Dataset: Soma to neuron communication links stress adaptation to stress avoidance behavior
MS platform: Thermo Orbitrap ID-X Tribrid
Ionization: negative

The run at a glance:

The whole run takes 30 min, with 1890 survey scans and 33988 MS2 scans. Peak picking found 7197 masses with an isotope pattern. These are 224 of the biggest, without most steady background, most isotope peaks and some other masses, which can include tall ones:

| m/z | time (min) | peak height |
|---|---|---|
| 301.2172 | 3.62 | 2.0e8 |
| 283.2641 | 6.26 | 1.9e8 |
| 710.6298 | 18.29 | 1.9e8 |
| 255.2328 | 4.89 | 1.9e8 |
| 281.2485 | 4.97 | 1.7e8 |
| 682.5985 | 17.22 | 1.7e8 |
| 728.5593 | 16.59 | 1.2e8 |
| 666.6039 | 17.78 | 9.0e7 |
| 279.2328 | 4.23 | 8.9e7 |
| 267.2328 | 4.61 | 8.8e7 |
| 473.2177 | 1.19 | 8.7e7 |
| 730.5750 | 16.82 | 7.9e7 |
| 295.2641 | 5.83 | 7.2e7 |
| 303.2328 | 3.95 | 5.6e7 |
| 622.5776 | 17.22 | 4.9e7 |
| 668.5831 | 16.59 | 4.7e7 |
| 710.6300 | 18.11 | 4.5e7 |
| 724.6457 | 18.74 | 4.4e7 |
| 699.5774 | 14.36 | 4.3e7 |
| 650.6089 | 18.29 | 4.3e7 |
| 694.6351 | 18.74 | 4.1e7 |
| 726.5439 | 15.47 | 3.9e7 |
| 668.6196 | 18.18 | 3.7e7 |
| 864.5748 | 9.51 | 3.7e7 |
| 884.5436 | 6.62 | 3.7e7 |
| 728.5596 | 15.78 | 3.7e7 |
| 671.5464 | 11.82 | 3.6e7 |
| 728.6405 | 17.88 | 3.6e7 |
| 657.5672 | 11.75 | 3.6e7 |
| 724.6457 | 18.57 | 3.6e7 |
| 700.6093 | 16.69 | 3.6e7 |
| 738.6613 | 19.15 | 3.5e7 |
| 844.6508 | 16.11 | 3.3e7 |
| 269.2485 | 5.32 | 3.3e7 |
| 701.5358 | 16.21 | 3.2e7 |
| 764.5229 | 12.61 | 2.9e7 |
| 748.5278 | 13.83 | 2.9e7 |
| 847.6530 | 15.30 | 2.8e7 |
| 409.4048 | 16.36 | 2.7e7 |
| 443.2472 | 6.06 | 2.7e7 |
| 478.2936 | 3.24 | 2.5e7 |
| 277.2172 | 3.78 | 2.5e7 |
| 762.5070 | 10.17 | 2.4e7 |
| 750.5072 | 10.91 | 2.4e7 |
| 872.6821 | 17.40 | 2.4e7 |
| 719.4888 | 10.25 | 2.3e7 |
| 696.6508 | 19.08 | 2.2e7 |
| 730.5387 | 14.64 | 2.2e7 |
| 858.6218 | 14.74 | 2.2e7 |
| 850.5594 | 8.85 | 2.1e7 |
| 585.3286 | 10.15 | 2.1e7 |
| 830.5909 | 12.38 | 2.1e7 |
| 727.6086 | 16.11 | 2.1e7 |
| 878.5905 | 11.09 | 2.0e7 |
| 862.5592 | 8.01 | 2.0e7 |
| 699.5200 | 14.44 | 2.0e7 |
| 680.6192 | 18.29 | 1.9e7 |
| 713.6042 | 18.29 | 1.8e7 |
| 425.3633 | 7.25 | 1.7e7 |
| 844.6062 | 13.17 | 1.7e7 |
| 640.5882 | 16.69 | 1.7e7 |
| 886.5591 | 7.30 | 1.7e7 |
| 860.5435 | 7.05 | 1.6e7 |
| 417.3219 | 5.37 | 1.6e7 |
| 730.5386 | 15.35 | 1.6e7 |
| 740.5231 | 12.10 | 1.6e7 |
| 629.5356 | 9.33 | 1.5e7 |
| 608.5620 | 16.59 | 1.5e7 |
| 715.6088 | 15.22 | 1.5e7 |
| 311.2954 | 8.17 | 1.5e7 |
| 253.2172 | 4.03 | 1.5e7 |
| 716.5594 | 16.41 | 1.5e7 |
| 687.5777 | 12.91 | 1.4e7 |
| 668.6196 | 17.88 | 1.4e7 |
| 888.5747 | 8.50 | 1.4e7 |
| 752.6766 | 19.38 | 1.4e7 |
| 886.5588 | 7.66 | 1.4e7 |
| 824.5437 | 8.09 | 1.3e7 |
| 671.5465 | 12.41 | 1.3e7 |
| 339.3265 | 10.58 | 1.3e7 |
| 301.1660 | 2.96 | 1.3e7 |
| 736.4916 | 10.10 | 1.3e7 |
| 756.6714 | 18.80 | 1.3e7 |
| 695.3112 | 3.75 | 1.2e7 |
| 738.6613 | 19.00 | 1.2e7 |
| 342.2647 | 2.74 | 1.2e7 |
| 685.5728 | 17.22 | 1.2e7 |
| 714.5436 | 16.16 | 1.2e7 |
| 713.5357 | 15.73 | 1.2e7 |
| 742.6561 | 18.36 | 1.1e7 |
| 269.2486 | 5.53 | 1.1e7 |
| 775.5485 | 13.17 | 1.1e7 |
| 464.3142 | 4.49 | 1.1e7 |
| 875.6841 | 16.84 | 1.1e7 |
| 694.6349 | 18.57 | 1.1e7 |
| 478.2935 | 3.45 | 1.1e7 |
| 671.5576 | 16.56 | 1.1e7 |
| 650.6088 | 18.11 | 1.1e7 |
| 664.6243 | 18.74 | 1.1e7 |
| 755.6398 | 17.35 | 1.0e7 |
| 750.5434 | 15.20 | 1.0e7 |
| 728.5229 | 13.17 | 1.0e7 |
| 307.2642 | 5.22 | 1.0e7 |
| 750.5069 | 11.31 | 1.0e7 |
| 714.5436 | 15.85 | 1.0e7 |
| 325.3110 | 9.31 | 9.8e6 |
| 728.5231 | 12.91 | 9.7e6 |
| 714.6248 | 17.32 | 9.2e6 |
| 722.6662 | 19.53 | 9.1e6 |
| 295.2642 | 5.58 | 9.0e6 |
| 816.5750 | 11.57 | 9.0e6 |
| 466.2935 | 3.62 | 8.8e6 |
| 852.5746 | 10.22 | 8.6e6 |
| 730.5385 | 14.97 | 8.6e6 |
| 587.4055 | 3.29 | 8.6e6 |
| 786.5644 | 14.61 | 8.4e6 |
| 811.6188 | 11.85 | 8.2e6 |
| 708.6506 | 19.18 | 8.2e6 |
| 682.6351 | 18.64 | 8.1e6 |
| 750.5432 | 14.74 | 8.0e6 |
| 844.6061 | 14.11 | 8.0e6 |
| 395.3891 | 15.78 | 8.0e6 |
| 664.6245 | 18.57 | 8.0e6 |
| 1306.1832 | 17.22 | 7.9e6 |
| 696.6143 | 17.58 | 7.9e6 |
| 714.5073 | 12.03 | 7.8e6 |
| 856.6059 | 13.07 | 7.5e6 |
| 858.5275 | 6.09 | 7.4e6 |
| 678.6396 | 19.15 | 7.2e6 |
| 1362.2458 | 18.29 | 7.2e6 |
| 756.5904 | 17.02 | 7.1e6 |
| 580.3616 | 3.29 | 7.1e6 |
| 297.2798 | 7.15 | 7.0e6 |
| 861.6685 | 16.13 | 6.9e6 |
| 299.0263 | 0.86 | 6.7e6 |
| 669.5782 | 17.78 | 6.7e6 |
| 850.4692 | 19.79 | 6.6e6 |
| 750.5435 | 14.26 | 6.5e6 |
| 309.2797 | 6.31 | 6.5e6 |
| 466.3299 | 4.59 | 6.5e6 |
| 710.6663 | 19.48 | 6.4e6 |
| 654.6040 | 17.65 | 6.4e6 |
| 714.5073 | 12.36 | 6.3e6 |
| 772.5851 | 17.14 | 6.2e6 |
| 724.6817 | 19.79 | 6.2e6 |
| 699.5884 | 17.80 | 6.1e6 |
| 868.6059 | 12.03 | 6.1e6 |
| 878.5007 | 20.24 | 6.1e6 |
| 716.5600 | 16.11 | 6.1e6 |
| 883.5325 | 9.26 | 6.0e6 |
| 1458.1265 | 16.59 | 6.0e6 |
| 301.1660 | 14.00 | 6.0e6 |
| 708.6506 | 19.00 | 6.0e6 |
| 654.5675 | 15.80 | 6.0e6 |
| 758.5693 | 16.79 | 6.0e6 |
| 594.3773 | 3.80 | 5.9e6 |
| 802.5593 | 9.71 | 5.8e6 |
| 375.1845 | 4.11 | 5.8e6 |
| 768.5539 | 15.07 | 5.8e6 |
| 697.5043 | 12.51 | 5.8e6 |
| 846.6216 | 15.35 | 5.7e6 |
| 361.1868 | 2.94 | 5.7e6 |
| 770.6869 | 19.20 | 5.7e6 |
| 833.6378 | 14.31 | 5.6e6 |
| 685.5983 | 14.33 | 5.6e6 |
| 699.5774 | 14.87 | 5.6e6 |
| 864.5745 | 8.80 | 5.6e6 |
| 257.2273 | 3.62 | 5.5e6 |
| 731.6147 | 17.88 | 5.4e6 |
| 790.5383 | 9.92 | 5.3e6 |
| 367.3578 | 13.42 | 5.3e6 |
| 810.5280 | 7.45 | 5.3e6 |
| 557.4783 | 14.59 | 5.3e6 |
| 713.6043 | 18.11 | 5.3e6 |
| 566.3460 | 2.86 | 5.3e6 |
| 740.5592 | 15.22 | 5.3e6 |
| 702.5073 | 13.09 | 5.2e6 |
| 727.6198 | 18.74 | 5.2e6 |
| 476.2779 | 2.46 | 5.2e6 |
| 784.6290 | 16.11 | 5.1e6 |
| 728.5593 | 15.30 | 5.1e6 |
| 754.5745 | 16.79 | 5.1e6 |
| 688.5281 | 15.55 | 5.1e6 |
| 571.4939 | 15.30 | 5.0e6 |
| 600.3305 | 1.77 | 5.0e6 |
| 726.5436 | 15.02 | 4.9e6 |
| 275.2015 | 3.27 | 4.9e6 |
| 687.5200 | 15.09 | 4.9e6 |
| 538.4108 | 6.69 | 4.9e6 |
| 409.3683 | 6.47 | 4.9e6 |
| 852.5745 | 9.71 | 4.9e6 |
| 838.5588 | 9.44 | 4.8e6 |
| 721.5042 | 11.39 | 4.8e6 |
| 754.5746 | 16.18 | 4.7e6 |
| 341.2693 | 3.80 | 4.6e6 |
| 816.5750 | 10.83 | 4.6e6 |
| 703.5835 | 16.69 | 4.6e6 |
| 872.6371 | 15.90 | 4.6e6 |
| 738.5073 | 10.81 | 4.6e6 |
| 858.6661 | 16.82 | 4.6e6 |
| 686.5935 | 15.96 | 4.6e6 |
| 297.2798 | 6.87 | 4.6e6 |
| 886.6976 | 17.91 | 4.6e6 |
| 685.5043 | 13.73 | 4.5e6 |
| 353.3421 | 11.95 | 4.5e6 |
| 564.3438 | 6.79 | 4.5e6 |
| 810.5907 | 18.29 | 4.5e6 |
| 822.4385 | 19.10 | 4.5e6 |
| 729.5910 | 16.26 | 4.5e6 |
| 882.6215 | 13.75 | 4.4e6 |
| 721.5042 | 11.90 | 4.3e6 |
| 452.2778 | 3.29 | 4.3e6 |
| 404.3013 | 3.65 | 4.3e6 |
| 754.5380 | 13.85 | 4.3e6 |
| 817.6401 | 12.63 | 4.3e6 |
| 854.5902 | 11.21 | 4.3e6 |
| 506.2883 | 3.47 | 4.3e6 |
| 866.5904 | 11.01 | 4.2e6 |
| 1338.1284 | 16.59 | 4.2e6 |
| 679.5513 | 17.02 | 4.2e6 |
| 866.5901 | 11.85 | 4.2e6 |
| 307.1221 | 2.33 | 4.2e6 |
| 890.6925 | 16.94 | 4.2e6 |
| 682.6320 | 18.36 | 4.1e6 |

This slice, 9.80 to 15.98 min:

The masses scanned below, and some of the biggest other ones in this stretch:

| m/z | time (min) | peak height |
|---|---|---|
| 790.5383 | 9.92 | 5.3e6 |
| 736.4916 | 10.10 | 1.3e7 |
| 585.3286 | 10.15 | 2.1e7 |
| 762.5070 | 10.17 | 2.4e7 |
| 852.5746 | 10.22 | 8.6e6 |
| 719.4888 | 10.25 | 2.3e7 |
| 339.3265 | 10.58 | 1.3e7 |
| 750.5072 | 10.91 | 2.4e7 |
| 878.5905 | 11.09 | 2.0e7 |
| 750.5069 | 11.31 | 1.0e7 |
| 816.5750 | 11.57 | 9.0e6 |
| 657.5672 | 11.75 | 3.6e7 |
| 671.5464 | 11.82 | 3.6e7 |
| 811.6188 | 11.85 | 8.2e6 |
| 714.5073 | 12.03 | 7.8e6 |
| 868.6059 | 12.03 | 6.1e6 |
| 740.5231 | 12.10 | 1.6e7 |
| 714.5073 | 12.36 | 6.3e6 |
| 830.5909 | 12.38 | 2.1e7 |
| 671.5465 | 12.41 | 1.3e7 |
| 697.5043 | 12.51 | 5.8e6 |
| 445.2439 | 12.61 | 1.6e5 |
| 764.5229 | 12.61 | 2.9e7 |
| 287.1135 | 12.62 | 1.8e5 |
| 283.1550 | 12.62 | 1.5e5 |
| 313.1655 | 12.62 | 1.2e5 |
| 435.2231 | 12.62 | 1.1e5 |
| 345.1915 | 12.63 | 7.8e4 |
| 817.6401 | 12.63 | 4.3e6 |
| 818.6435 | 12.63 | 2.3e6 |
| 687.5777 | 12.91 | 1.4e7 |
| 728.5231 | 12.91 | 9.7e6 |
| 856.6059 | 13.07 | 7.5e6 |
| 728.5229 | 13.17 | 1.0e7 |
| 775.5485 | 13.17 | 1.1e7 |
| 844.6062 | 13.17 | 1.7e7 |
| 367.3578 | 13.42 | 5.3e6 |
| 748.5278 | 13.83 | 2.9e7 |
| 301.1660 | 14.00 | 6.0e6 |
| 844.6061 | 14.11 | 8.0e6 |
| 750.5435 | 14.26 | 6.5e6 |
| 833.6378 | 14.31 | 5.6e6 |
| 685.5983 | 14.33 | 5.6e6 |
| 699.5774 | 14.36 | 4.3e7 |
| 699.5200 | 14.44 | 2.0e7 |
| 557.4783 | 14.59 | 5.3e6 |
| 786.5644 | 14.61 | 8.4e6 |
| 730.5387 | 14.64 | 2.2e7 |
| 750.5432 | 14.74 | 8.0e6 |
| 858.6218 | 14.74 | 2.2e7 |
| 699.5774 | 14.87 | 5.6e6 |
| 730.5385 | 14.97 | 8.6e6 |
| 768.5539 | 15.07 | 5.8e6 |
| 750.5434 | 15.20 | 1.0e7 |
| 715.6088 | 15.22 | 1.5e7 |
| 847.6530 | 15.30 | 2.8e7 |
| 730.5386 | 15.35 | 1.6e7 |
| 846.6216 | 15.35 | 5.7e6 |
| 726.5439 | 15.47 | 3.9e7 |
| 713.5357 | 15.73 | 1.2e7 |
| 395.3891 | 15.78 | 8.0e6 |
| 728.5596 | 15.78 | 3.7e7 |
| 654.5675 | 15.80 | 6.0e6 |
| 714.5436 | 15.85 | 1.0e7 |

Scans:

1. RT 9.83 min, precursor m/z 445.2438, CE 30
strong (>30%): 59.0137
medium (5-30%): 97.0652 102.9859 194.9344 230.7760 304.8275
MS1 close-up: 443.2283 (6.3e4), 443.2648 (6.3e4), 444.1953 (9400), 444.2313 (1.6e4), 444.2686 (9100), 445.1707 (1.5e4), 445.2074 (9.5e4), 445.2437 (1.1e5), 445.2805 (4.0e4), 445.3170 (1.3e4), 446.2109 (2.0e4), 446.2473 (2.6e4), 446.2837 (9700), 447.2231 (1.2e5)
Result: Assigned product ions: 97.0652 C6H9O-, 59.0137 C2H3O2-. Tentative composition C22H37O9-. The spectrum may be mixed.

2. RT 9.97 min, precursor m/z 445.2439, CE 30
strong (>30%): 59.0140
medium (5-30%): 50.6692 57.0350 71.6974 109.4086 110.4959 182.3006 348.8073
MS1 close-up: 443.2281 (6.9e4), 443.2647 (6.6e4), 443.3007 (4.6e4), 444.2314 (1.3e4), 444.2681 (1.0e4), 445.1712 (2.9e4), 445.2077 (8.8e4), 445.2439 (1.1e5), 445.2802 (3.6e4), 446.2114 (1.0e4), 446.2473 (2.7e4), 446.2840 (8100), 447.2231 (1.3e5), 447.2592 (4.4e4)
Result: Tentative composition C22H37O9-. A better scan would help confirm this. Some main peaks are unassigned, so the spectrum may be mixed. The spectrum may be mixed.

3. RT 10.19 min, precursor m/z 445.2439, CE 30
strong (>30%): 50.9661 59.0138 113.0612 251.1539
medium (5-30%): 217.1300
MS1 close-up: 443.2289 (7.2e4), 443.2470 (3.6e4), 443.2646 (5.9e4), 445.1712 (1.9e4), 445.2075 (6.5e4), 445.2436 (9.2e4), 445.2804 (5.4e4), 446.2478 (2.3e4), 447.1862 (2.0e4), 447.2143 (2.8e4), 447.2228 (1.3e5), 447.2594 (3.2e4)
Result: Tentative composition C22H37O9-. A better scan would help confirm this. The spectrum may be mixed.

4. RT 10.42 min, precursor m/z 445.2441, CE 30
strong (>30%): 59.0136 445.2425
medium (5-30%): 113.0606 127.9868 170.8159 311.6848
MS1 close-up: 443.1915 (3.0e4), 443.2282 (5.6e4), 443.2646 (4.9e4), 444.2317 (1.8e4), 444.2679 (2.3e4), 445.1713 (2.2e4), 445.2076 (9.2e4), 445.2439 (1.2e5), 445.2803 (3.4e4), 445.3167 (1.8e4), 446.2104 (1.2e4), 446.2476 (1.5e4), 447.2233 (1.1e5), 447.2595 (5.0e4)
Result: Tentative composition C22H37O9-. A better scan would help confirm this. The spectrum may be mixed.

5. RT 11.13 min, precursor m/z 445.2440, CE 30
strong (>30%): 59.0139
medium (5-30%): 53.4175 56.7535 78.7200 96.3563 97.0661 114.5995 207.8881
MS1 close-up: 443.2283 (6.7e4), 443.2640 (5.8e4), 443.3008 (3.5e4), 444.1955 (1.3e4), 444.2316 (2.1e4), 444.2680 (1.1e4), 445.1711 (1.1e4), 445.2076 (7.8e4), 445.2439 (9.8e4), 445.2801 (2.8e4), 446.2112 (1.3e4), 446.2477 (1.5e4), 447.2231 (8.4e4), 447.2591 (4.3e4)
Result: Tentative composition C22H37O9-. A better scan would help confirm this. Some main peaks are unassigned, so the spectrum may be mixed. The spectrum may be mixed.

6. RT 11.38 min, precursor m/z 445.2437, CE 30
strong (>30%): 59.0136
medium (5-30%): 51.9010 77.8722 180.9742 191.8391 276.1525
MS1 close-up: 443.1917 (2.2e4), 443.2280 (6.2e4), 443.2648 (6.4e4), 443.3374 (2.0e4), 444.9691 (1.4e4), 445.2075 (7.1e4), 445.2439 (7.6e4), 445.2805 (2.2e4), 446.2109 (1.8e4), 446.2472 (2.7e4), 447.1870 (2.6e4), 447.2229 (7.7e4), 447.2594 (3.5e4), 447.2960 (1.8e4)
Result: Tentative composition C22H37O9-. A better scan would help confirm this. Some main peaks are unassigned, so the spectrum may be mixed. The spectrum may be mixed.

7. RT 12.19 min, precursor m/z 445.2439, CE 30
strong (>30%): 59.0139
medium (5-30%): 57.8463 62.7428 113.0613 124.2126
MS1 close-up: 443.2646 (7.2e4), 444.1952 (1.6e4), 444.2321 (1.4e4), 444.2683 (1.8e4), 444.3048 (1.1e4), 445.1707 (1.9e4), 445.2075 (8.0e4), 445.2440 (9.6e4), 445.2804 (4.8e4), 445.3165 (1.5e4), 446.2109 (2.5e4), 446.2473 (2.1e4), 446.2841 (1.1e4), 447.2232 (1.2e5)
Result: Tentative composition C22H37O9-. The spectrum may be mixed.

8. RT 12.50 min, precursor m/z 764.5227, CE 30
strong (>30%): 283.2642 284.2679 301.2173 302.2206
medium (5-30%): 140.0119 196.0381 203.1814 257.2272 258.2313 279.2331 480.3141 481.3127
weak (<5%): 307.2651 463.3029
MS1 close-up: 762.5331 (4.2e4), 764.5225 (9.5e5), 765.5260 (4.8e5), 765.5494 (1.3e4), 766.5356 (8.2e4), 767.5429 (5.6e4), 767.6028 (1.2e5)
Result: Assigned product ions: 301.2173 C20H29O2-, 283.2642 C18H35O2-. Level 3: PE 18:0_20:5 | C43H76NO8P | [M-H]-.

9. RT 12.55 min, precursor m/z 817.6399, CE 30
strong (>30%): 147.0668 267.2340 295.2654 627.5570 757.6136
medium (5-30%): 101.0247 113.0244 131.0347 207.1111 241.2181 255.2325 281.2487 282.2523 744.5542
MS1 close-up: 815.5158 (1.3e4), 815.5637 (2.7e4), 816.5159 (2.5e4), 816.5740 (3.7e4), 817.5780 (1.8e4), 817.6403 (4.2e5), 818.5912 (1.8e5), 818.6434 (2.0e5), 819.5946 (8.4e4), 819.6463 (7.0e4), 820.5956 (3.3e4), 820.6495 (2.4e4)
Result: Formula: undetermined. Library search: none.

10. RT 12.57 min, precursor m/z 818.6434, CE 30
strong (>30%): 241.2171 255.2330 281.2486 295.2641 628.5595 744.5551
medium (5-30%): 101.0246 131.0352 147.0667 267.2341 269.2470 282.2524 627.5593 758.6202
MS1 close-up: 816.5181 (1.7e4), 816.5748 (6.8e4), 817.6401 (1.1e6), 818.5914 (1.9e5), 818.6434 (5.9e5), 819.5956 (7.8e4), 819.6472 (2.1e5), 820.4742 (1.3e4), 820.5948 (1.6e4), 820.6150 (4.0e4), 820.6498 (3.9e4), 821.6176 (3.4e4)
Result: Formula: undetermined. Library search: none.

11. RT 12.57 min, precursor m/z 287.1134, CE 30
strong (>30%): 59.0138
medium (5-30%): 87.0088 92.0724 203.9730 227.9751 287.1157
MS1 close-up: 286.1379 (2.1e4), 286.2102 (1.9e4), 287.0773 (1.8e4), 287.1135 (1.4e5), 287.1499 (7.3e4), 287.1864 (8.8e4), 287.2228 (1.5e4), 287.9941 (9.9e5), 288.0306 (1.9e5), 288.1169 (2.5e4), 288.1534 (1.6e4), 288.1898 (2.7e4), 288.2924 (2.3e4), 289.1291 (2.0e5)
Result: Fragment formulas: 87.0088 C3H3O3-, 59.0138 C2H3O2-. Tentative composition C13H19O7-. The spectrum may be mixed.

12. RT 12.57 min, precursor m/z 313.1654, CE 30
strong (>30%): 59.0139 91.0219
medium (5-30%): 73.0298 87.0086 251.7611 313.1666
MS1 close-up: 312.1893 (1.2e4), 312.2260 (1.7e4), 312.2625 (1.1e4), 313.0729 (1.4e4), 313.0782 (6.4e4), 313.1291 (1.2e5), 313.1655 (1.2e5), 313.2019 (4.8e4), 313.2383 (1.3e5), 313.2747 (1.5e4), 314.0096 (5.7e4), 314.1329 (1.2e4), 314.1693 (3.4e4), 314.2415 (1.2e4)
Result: Tentative composition C16H25O6-. A better scan would help confirm this. The spectrum may be mixed.

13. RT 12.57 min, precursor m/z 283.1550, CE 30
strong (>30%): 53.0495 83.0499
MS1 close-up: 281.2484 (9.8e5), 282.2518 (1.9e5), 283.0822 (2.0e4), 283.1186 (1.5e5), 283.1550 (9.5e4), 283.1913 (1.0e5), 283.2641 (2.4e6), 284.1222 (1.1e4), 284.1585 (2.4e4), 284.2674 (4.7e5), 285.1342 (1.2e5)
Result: The ion is C15H23O5-. A better scan would help confirm this. The spectrum may be mixed.

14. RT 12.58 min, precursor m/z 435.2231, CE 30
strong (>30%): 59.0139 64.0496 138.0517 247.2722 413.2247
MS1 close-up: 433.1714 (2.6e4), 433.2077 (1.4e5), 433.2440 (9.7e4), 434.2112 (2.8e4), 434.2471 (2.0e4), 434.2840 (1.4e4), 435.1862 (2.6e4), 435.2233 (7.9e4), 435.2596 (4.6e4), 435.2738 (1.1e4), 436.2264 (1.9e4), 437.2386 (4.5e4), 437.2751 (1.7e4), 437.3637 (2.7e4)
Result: The ion is C20H35O10-. A better scan would help confirm this. Some main peaks are unassigned, so the spectrum may be mixed. The spectrum may be mixed.

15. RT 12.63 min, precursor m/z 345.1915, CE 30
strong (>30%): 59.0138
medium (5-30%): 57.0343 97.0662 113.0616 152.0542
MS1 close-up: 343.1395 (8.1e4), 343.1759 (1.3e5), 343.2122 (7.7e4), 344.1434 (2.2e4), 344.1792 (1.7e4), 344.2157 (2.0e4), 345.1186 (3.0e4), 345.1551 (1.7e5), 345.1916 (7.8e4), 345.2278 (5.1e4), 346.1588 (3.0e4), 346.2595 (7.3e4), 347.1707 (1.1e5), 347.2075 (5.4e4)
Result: The ion is C17H29O7-.

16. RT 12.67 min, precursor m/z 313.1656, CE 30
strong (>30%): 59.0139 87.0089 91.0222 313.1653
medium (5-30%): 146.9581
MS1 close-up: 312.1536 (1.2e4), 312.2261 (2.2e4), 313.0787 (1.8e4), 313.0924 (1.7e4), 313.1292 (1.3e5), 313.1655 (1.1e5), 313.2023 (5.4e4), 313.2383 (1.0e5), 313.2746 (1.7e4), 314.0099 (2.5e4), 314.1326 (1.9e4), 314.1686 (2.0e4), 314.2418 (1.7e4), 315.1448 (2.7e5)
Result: The ion is C16H25O6-. A better scan would help confirm this. The spectrum may be mixed.

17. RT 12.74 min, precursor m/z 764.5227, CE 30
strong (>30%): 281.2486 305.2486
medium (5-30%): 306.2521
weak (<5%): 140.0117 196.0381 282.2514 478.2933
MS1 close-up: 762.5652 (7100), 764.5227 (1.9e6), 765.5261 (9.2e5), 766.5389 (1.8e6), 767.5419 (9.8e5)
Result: Peaks explained: 305.2486 C20H33O2-, 281.2486 C18H33O2-, 140.0117 C2H7NO4P-. Likely formula C43H76NO8P ([M-H]-, ion C43H75NO8P-). Class: Glycerophospholipids.

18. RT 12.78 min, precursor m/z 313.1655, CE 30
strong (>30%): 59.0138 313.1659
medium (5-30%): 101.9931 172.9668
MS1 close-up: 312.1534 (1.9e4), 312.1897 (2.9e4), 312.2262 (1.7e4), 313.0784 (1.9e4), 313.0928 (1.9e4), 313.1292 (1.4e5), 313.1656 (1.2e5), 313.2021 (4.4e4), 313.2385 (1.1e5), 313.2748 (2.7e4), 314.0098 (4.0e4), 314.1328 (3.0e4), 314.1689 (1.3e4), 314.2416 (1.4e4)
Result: Tentative composition C16H25O6-. A better scan would help confirm this. The spectrum may be mixed.

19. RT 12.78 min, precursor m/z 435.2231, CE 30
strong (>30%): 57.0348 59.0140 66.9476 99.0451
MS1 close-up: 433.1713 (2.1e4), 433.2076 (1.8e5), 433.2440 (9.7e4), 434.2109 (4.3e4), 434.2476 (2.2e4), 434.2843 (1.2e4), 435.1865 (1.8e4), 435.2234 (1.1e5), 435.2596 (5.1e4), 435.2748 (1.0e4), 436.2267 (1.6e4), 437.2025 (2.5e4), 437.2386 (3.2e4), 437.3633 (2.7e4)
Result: Assigned ions: 99.0451 C5H7O2-, 59.0140 C2H3O2-, 57.0348 C3H5O-. Tentative composition C20H35O10-.

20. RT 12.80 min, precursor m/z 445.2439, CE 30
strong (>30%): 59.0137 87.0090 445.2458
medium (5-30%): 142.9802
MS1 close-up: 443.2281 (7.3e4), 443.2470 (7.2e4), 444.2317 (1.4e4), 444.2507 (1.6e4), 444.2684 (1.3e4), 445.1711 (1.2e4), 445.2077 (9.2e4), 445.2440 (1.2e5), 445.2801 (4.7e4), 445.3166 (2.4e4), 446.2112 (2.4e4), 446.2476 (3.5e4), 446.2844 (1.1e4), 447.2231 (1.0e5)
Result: Tentative composition C22H37O9-. A better scan would help confirm this. The spectrum may be mixed.

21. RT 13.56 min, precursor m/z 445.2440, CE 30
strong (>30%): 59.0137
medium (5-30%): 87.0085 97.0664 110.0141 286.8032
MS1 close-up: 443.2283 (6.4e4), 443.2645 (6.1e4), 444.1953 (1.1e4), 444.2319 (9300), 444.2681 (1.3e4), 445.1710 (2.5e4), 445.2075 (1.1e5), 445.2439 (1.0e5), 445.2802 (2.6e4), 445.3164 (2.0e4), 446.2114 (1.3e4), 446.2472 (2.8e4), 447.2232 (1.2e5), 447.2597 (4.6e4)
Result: Tentative composition C22H37O9-. A better scan would help confirm this. The spectrum may be mixed.

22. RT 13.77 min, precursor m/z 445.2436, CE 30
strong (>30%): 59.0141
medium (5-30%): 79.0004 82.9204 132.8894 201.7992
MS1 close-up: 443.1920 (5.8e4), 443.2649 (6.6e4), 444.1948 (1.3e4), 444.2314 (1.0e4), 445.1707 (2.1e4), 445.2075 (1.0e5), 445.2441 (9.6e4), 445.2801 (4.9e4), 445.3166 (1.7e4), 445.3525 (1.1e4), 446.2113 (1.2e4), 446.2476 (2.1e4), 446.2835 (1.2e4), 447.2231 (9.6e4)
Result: Tentative composition C22H37O9-. A better scan would help confirm this. The spectrum may be mixed.

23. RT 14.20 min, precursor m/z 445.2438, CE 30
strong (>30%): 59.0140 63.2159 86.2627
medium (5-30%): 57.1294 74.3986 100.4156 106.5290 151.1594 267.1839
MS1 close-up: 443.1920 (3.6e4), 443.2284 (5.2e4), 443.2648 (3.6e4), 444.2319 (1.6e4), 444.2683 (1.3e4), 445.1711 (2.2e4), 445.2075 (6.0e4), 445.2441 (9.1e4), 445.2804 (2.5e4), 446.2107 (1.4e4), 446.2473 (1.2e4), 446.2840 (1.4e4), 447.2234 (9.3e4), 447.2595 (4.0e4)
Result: The ion is C22H37O9-. A better scan would help confirm this. Some main peaks are unassigned, so the spectrum may be mixed. The spectrum may be mixed.

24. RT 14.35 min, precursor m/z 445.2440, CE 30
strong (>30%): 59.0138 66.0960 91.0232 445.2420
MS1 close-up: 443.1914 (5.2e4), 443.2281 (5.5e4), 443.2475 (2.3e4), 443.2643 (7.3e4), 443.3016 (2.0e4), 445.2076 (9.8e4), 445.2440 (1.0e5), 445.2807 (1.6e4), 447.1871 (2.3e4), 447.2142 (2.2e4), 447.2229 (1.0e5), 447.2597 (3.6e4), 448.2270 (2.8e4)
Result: The ion is C22H37O9-. A better scan would help confirm this. The spectrum may be mixed.

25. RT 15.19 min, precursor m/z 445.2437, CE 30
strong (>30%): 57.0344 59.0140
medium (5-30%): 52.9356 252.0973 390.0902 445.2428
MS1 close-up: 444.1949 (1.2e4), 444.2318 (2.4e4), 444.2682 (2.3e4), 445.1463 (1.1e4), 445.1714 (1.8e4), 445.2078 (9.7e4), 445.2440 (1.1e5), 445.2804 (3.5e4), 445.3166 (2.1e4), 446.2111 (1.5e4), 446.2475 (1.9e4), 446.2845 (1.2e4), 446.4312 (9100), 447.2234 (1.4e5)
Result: Tentative composition C22H37O9-. A better scan would help confirm this. The spectrum may be mixed.

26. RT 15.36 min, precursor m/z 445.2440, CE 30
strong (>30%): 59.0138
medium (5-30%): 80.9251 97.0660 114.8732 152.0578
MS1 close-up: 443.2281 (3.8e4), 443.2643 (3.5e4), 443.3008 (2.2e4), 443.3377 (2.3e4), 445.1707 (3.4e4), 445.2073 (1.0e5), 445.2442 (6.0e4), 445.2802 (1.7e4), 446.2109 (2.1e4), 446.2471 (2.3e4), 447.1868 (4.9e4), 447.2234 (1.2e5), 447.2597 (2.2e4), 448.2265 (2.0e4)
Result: Tentative composition C22H37O9-. A better scan would help confirm this. The spectrum may be mixed.

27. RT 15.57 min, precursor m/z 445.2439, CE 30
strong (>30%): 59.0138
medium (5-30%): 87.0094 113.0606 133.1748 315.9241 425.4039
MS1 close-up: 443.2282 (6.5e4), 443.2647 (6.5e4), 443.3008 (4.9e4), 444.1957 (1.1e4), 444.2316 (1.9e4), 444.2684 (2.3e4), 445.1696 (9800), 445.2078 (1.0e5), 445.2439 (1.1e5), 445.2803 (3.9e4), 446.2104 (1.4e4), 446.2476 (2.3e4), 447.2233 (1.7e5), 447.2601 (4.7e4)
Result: Peaks explained: 113.0606 C6H9O2-, 87.0094 C3H3O3-, 59.0138 C2H3O2-. Tentative composition C22H37O9-. The spectrum may be mixed.

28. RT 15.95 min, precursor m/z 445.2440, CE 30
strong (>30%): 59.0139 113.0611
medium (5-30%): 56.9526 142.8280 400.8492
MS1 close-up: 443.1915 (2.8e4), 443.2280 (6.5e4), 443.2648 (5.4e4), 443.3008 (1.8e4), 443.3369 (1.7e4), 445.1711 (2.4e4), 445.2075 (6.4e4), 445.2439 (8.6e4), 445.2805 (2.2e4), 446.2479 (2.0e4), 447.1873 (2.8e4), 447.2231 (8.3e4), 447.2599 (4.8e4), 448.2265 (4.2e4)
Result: Tentative composition C22H37O9-. A better scan would help confirm this. The spectrum may be mixed.

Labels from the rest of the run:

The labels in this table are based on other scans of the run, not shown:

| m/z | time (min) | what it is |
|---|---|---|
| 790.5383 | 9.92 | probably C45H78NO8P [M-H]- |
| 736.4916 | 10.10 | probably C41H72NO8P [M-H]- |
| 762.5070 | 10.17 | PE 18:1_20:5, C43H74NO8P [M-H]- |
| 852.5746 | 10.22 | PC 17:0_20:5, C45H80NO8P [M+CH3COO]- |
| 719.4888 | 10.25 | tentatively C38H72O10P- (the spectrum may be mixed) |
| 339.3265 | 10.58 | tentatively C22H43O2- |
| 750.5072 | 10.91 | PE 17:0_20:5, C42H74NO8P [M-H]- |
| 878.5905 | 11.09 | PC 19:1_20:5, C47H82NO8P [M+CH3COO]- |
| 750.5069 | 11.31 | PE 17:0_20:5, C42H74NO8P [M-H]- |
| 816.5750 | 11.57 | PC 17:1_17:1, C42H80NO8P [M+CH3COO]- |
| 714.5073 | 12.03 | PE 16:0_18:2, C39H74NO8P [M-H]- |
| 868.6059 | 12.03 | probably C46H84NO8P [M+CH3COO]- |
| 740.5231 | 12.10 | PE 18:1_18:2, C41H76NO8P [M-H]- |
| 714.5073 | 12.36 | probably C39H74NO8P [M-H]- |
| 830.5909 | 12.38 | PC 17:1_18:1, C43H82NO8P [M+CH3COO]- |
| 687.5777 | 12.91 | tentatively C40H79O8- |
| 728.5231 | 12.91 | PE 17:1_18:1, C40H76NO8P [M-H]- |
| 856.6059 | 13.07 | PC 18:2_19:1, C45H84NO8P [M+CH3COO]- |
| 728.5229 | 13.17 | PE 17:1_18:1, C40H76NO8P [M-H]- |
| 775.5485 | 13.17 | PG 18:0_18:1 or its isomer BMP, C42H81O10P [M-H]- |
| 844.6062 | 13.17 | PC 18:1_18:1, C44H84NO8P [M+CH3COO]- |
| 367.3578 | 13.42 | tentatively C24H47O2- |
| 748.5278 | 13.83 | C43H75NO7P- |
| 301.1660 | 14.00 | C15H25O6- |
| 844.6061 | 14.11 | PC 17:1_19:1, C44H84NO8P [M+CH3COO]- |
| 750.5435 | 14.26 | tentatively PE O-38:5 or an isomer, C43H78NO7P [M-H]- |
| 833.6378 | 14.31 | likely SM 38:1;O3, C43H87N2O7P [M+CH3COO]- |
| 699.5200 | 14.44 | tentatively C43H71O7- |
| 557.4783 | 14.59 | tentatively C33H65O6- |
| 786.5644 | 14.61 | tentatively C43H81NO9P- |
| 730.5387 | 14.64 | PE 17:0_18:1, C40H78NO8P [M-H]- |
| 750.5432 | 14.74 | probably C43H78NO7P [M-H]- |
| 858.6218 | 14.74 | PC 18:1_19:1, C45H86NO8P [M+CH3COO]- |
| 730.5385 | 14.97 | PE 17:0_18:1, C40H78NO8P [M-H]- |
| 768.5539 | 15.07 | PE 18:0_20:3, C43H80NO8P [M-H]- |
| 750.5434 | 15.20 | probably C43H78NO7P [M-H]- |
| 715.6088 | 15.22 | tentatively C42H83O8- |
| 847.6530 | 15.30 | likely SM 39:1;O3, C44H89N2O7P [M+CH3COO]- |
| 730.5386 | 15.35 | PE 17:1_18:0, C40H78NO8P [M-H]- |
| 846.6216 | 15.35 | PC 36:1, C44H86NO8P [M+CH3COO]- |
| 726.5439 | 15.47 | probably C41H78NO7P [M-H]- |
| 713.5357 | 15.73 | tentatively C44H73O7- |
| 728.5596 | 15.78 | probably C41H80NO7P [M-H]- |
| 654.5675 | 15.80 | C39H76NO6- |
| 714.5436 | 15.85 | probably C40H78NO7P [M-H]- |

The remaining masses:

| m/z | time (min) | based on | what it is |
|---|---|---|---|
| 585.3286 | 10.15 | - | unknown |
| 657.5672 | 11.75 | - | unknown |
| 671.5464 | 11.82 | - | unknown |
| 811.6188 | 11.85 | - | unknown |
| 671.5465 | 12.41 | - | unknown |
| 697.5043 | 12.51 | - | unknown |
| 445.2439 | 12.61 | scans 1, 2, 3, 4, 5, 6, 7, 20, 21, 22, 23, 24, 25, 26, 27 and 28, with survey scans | probably an isotope peak of 443.2471, and not the ion that its scan alone suggests |
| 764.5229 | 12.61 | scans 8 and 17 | PE 18:0_20:5, C43H76NO8P [M-H]- |
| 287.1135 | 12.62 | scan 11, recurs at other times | tentatively C13H19O7- (the spectrum may be mixed) (perhaps background, or a peak's tail) |
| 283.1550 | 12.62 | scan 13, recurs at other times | probably C15H23O5- (the spectrum may be mixed) (perhaps background, or a peak's tail) |
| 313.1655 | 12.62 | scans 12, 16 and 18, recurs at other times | tentatively C16H25O6- (the spectrum may be mixed) (perhaps background, or a peak's tail) |
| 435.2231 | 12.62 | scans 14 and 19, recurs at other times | probably C20H35O10- (the spectrum may be mixed) (perhaps background, or a peak's tail) |
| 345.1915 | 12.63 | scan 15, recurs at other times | C17H29O7- (perhaps background, or a peak's tail) |
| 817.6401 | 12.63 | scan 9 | unknown |
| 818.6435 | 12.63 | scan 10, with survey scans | probably an isotope peak of 817.6401 |
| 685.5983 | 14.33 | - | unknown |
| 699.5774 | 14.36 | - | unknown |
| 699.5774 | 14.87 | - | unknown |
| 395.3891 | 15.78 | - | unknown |